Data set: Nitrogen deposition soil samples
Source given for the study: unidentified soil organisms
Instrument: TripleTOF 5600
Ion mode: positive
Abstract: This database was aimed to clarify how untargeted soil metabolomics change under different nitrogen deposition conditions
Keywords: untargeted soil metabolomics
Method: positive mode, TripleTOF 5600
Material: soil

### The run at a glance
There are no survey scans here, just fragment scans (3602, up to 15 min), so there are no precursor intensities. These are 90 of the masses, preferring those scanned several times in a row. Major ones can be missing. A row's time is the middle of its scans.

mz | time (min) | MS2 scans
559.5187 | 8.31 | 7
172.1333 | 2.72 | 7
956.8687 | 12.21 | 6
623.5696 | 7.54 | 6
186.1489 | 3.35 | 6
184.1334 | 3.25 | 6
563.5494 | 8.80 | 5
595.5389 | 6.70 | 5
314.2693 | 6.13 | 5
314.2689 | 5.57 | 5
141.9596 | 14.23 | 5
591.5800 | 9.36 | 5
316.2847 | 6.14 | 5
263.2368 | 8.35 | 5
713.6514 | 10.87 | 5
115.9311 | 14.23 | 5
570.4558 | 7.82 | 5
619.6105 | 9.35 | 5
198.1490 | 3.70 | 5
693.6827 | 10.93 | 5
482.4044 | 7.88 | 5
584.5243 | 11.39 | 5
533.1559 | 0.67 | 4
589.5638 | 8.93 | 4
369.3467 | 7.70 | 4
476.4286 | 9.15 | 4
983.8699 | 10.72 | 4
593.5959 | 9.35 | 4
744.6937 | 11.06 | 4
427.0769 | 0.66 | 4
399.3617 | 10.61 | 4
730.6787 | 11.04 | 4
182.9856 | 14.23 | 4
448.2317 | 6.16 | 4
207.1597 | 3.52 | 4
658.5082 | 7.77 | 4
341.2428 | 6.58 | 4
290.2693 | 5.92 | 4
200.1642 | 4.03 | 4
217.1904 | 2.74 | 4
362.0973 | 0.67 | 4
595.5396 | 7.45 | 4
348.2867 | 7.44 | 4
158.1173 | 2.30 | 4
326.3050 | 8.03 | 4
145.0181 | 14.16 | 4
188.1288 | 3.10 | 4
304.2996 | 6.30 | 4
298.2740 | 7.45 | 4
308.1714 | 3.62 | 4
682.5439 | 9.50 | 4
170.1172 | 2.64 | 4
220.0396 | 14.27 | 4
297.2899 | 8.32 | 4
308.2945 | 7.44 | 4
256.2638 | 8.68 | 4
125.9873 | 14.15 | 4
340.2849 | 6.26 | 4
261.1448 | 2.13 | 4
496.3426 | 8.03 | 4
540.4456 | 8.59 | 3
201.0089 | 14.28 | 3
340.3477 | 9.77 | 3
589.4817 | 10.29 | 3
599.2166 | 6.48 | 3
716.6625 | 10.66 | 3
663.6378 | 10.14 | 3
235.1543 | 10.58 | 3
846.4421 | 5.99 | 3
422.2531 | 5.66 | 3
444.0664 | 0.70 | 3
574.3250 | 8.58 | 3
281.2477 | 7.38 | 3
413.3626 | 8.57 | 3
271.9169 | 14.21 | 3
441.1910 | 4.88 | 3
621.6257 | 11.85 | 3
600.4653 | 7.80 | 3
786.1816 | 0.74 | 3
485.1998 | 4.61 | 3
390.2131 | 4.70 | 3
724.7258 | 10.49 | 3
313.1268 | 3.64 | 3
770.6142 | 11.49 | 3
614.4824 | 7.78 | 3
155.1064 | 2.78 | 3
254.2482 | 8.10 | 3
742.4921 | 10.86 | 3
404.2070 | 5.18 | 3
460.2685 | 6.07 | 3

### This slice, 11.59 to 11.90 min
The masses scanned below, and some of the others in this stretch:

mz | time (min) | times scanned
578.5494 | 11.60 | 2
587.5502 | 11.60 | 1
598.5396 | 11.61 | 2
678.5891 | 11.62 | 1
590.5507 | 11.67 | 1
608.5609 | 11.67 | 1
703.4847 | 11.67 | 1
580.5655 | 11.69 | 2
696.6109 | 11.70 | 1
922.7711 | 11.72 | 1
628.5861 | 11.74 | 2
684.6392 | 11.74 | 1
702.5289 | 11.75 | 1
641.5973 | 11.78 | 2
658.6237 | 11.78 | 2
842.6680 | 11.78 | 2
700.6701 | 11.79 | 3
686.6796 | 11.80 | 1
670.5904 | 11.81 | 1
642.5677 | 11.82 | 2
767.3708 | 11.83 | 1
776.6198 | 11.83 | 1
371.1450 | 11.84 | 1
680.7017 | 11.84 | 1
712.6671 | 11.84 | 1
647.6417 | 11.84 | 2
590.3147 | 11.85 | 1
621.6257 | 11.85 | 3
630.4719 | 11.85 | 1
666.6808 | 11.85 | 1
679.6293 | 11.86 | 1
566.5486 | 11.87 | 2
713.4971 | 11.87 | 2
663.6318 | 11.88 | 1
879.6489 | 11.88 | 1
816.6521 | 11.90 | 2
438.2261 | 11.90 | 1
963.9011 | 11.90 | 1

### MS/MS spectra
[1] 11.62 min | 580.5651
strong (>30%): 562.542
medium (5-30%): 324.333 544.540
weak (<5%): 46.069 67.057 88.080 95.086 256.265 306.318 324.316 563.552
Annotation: The ion is C37H74NO3+. Some main peaks are unassigned, so the spectrum may be mixed.

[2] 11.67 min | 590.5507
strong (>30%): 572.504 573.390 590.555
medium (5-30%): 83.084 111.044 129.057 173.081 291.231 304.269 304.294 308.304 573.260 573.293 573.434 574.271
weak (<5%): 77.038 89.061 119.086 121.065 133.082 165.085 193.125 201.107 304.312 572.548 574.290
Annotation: The ion is C38H72NO3+. Another ion of the same compound would help confirm this.

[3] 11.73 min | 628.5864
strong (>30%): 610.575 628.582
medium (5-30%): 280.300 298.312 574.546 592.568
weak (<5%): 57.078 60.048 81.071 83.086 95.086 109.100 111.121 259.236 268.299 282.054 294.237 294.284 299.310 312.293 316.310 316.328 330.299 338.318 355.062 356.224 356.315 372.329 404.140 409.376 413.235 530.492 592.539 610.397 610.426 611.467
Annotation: Lipid Cer 38:0;O4 (C38H77NO5, [M+H]+); chains and positions are not fixed.
Annotated peaks: 628.582 = C38H78NO5+ precursor; 610.575 = C38H76NO4+ loss of H2O; 592.568 = C38H74NO3+ loss of 2 H2O; 574.546 = C34H72NO5+ loss of C4H6; 356.315 = C21H42NO3+; 330.299 = C19H40NO3+; 312.293 = C19H38NO2+; 298.312 = C19H40NO+; 280.300 = C19H38N+; 268.299 = C18H38N+

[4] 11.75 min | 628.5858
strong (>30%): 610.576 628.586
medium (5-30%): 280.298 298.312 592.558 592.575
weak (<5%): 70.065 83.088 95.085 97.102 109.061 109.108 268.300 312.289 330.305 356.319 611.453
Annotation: Lipid Cer 38:0;O4 (C38H77NO5, [M+H]+); chains and positions are not fixed.
Annotated peaks: 628.586 = C38H78NO5+ precursor; 610.576 = C38H76NO4+ loss of H2O; 312.289 = C19H38NO2+; 298.312 = C19H40NO+; 280.298 = C19H38N+; 268.300 = C18H38N+; 95.085 = C7H11+

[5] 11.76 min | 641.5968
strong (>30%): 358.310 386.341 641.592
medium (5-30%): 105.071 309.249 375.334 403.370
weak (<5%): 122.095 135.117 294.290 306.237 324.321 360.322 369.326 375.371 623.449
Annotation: C42H77N2O2+; most likely C42H76N2O2 as [M+H]+. No structure assigned.
Structure candidates for C42H76N2O2 [M+H]+, most likely first: 0.21 CCCCCCCCCCCCCCCCCC(=O)NCc1cccc(CNC(=O)CCCCCCCCCCCCCCC)c1 (in silico); 0.79 not listed
Annotated peaks: 641.592 = C42H77N2O2+ precursor; 403.370 = C26H47N2O+; 386.341 = C26H44NO+; 375.371 = C25H47N2+; 375.334 = C24H43N2O+; 358.310 = C24H40NO+; 105.071 = C8H9+

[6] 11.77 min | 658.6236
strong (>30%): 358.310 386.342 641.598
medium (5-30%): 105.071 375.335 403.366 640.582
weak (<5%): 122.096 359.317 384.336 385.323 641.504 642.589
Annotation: Comes out with scan 5, and the two masses fit one molecule, C42H76N2O2, as [M+H]+ there and [M+NH4]+ here. The ion is then C42H80N3O2+.
Structure candidates for C42H76N2O2 [M+NH4]+, most likely first: 0.20 CCCCCCCCCCCCCCCCCC(=O)NCc1cccc(CNC(=O)CCCCCCCCCCCCCCC)c1 (in silico); 0.80 not listed
Annotated peaks: 641.598 = C42H77N2O2+ loss of NH3; 403.366 = C26H47N2O+; 386.342 = C26H44NO+; 375.335 = C24H43N2O+; 358.310 = C24H40NO+; 105.071 = C8H9+

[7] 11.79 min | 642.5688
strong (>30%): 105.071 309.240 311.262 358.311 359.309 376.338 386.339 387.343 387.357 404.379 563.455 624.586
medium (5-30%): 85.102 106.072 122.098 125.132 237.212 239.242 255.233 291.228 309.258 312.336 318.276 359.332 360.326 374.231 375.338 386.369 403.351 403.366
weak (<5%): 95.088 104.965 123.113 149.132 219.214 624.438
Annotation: Fragments with one fitting formula: 125.132 C9H17+, 122.098 C8H12N+, 105.071 C8H9+, 85.102 C6H13+.

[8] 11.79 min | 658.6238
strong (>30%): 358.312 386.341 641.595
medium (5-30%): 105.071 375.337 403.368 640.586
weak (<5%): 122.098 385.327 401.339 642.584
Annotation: Appears at about the same time as scan 5, and together they fit one molecule, C42H76N2O2, as [M+H]+ there and [M+NH4]+ here. So this ion is probably C42H80N3O2+.
Structure candidates for C42H76N2O2 [M+NH4]+, most likely first: 0.20 CCCCCCCCCCCCCCCCCC(=O)NCc1cccc(CNC(=O)CCCCCCCCCCCCCCC)c1 (in silico); 0.80 not listed
Annotated peaks: 641.595 = C42H77N2O2+ loss of NH3; 403.368 = C26H47N2O+; 386.341 = C26H44NO+; 375.337 = C24H43N2O+; 358.312 = C24H40NO+; 105.071 = C8H9+

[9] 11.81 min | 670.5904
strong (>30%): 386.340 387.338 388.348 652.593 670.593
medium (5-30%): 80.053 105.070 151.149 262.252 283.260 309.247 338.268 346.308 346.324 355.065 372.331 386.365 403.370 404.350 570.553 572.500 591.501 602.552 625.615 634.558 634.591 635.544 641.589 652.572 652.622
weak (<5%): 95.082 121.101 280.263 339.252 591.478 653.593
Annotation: Fragments with one fitting formula: 151.149 C11H19+, 121.101 C9H13+, 105.070 C8H9+.

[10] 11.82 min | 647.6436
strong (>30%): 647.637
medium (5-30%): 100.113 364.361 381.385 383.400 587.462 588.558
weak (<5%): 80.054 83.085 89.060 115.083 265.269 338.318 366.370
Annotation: Candidate ion formulas, none certain: C42H83N2O2+ 0.62. If right, neutral C42H82N2O2, [M+H]+. If C42H83N2O2+: assigned product ions: 383.400 C24H51N2O+, 381.385 C24H49N2O+, 366.370 C24H48NO+, 364.361 C24H46NO+, 100.113 C6H14N+.

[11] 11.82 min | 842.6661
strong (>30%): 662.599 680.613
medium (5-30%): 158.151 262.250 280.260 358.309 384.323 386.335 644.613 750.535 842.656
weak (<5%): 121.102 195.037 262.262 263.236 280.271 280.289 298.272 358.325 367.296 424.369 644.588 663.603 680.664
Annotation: Tentatively the lipid HexCer 42:2;O4 (C48H91NO10, [M+H]+).
Annotated peaks: 644.613 = C46H78N+; 358.309 = C24H40NO+

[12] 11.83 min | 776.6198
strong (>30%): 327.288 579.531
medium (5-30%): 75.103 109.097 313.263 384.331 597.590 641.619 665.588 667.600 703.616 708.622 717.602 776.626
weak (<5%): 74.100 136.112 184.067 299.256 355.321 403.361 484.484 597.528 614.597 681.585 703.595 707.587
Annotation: Lipid: MGDG 17:0_17:0 (C43H82O10, [M+NH4]+).
Annotated peaks: 776.626 = C43H86NO10+ precursor; 579.531 = C37H71O4+; 403.361 = C27H47O2+; 327.288 = C20H39O3+; 299.256 = C18H35O3+

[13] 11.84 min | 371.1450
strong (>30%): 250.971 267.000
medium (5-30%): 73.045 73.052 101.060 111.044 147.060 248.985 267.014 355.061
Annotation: Reads as siloxane background ion.

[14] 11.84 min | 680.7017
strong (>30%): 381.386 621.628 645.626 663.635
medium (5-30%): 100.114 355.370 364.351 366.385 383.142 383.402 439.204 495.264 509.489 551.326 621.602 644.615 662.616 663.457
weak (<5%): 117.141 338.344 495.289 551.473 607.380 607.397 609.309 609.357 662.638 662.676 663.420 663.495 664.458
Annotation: Neutral losses: C3H9N to 621.628. Fragments with one fitting formula: 100.114 C6H14N+.

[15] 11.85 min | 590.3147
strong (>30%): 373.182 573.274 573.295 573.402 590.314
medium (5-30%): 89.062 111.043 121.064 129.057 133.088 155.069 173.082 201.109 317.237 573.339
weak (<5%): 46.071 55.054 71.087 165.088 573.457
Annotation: C28H48NO12+; most likely C28H44O12 as [M+NH4]+. No structure assigned.
Structure candidates for C28H44O12 [M+NH4]+, most likely first: 0.11 O=C1CCCCC(=O)OCCCCOC(=O)CCC(=O)OCCCCOC(=O)CCCCC(=O)OCCCCO1 (in silico); 0.89 not listed
Annotated peaks: 590.314 = C28H48NO12+ precursor; 573.295 = C28H45O12+ loss of NH3; 373.182 = C18H29O8+; 173.082 = C8H13O4+; 121.064 = C8H9O+; 111.043 = C6H7O2+

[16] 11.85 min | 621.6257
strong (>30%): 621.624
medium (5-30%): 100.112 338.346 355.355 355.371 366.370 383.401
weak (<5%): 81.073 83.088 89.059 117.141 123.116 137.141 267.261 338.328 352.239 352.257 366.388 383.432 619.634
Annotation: C40H81N2O2+; most likely C40H80N2O2 as [M+H]+. No structure assigned.
Structure candidates for C40H80N2O2 [M+H]+, most likely first: 0.19 CCCCCCCCCCCCCCCCCC(=O)NCCCCCCNC(=O)CCCCCCCCCCCCCCC (in silico); 0.07 N-[(5R)-5-(hexadecanoylamino)hexyl]octadecanamide, CCCCCCCCCCCCCCCCCC(=O)NCCCCC(C)NC(=O)CCCCCCCCCCCCCCC; 0.04 N-[(2R)-6-(hexadecanoylamino)hexan-2-yl]octadecanamide, CCCCCCCCCCCCCCCCCC(=O)NC(C)CCCCNC(=O)CCCCCCCCCCCCCCC; 0.70 not listed
Annotated peaks: 621.624 = C40H81N2O2+ precursor; 383.401 = C24H51N2O+; 366.370 = C24H48NO+; 355.371 = C22H47N2O+; 355.355 = C23H47O2+; 100.112 = C6H14N+

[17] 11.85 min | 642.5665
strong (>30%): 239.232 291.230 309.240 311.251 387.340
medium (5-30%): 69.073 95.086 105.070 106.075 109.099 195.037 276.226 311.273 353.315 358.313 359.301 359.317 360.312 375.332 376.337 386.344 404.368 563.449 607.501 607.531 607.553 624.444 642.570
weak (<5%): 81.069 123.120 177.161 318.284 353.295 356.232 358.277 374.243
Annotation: Tentative composition C38H76NO6+.

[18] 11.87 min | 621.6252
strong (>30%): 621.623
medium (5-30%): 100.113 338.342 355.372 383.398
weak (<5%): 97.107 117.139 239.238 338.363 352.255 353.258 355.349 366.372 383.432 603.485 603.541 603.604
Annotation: Fragments with one fitting formula: 117.139 C6H17N2+, 100.113 C6H14N+.

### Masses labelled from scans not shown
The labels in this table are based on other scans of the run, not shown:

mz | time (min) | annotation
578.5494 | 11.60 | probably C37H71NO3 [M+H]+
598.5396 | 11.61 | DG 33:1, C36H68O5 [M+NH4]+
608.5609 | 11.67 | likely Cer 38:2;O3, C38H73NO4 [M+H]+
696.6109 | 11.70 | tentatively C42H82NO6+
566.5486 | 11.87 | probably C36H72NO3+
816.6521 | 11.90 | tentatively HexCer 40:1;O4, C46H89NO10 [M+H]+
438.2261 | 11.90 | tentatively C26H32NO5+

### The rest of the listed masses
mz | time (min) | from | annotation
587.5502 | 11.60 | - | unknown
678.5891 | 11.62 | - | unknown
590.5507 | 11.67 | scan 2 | probably C38H72NO3+
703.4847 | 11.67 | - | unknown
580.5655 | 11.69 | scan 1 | probably C37H74NO3+ (the spectrum may be mixed)
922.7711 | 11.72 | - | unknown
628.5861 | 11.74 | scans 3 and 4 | Cer 38:0;O4, C38H77NO5 [M+H]+
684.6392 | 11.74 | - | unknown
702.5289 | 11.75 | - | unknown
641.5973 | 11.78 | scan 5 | probably C42H76N2O2 [M+H]+
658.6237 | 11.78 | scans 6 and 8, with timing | probably [M+NH4]+ of the molecule that gives 641.5973 (C42H76N2O2)
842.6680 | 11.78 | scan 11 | tentatively HexCer 42:2;O4, C48H91NO10 [M+H]+
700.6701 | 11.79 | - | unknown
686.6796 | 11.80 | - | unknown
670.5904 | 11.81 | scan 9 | unknown
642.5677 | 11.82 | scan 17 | tentatively C38H76NO6+
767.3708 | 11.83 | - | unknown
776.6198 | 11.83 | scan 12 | MGDG 17:0_17:0, C43H82O10 [M+NH4]+
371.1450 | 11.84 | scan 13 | probably a siloxane background ion
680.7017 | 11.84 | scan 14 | unknown
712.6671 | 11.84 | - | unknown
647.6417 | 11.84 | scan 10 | unknown
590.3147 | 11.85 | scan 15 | probably C28H44O12 [M+NH4]+
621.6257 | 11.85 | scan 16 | probably C40H80N2O2 [M+H]+
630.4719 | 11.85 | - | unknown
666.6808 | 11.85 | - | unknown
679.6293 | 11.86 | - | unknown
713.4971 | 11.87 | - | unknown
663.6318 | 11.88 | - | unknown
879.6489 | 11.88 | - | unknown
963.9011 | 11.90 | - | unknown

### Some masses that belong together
- At 11.78 min, 2 masses probably come from one molecule, C42H76N2O2: 641.5973 [M+H]+ and 658.6237 [M+NH4]+.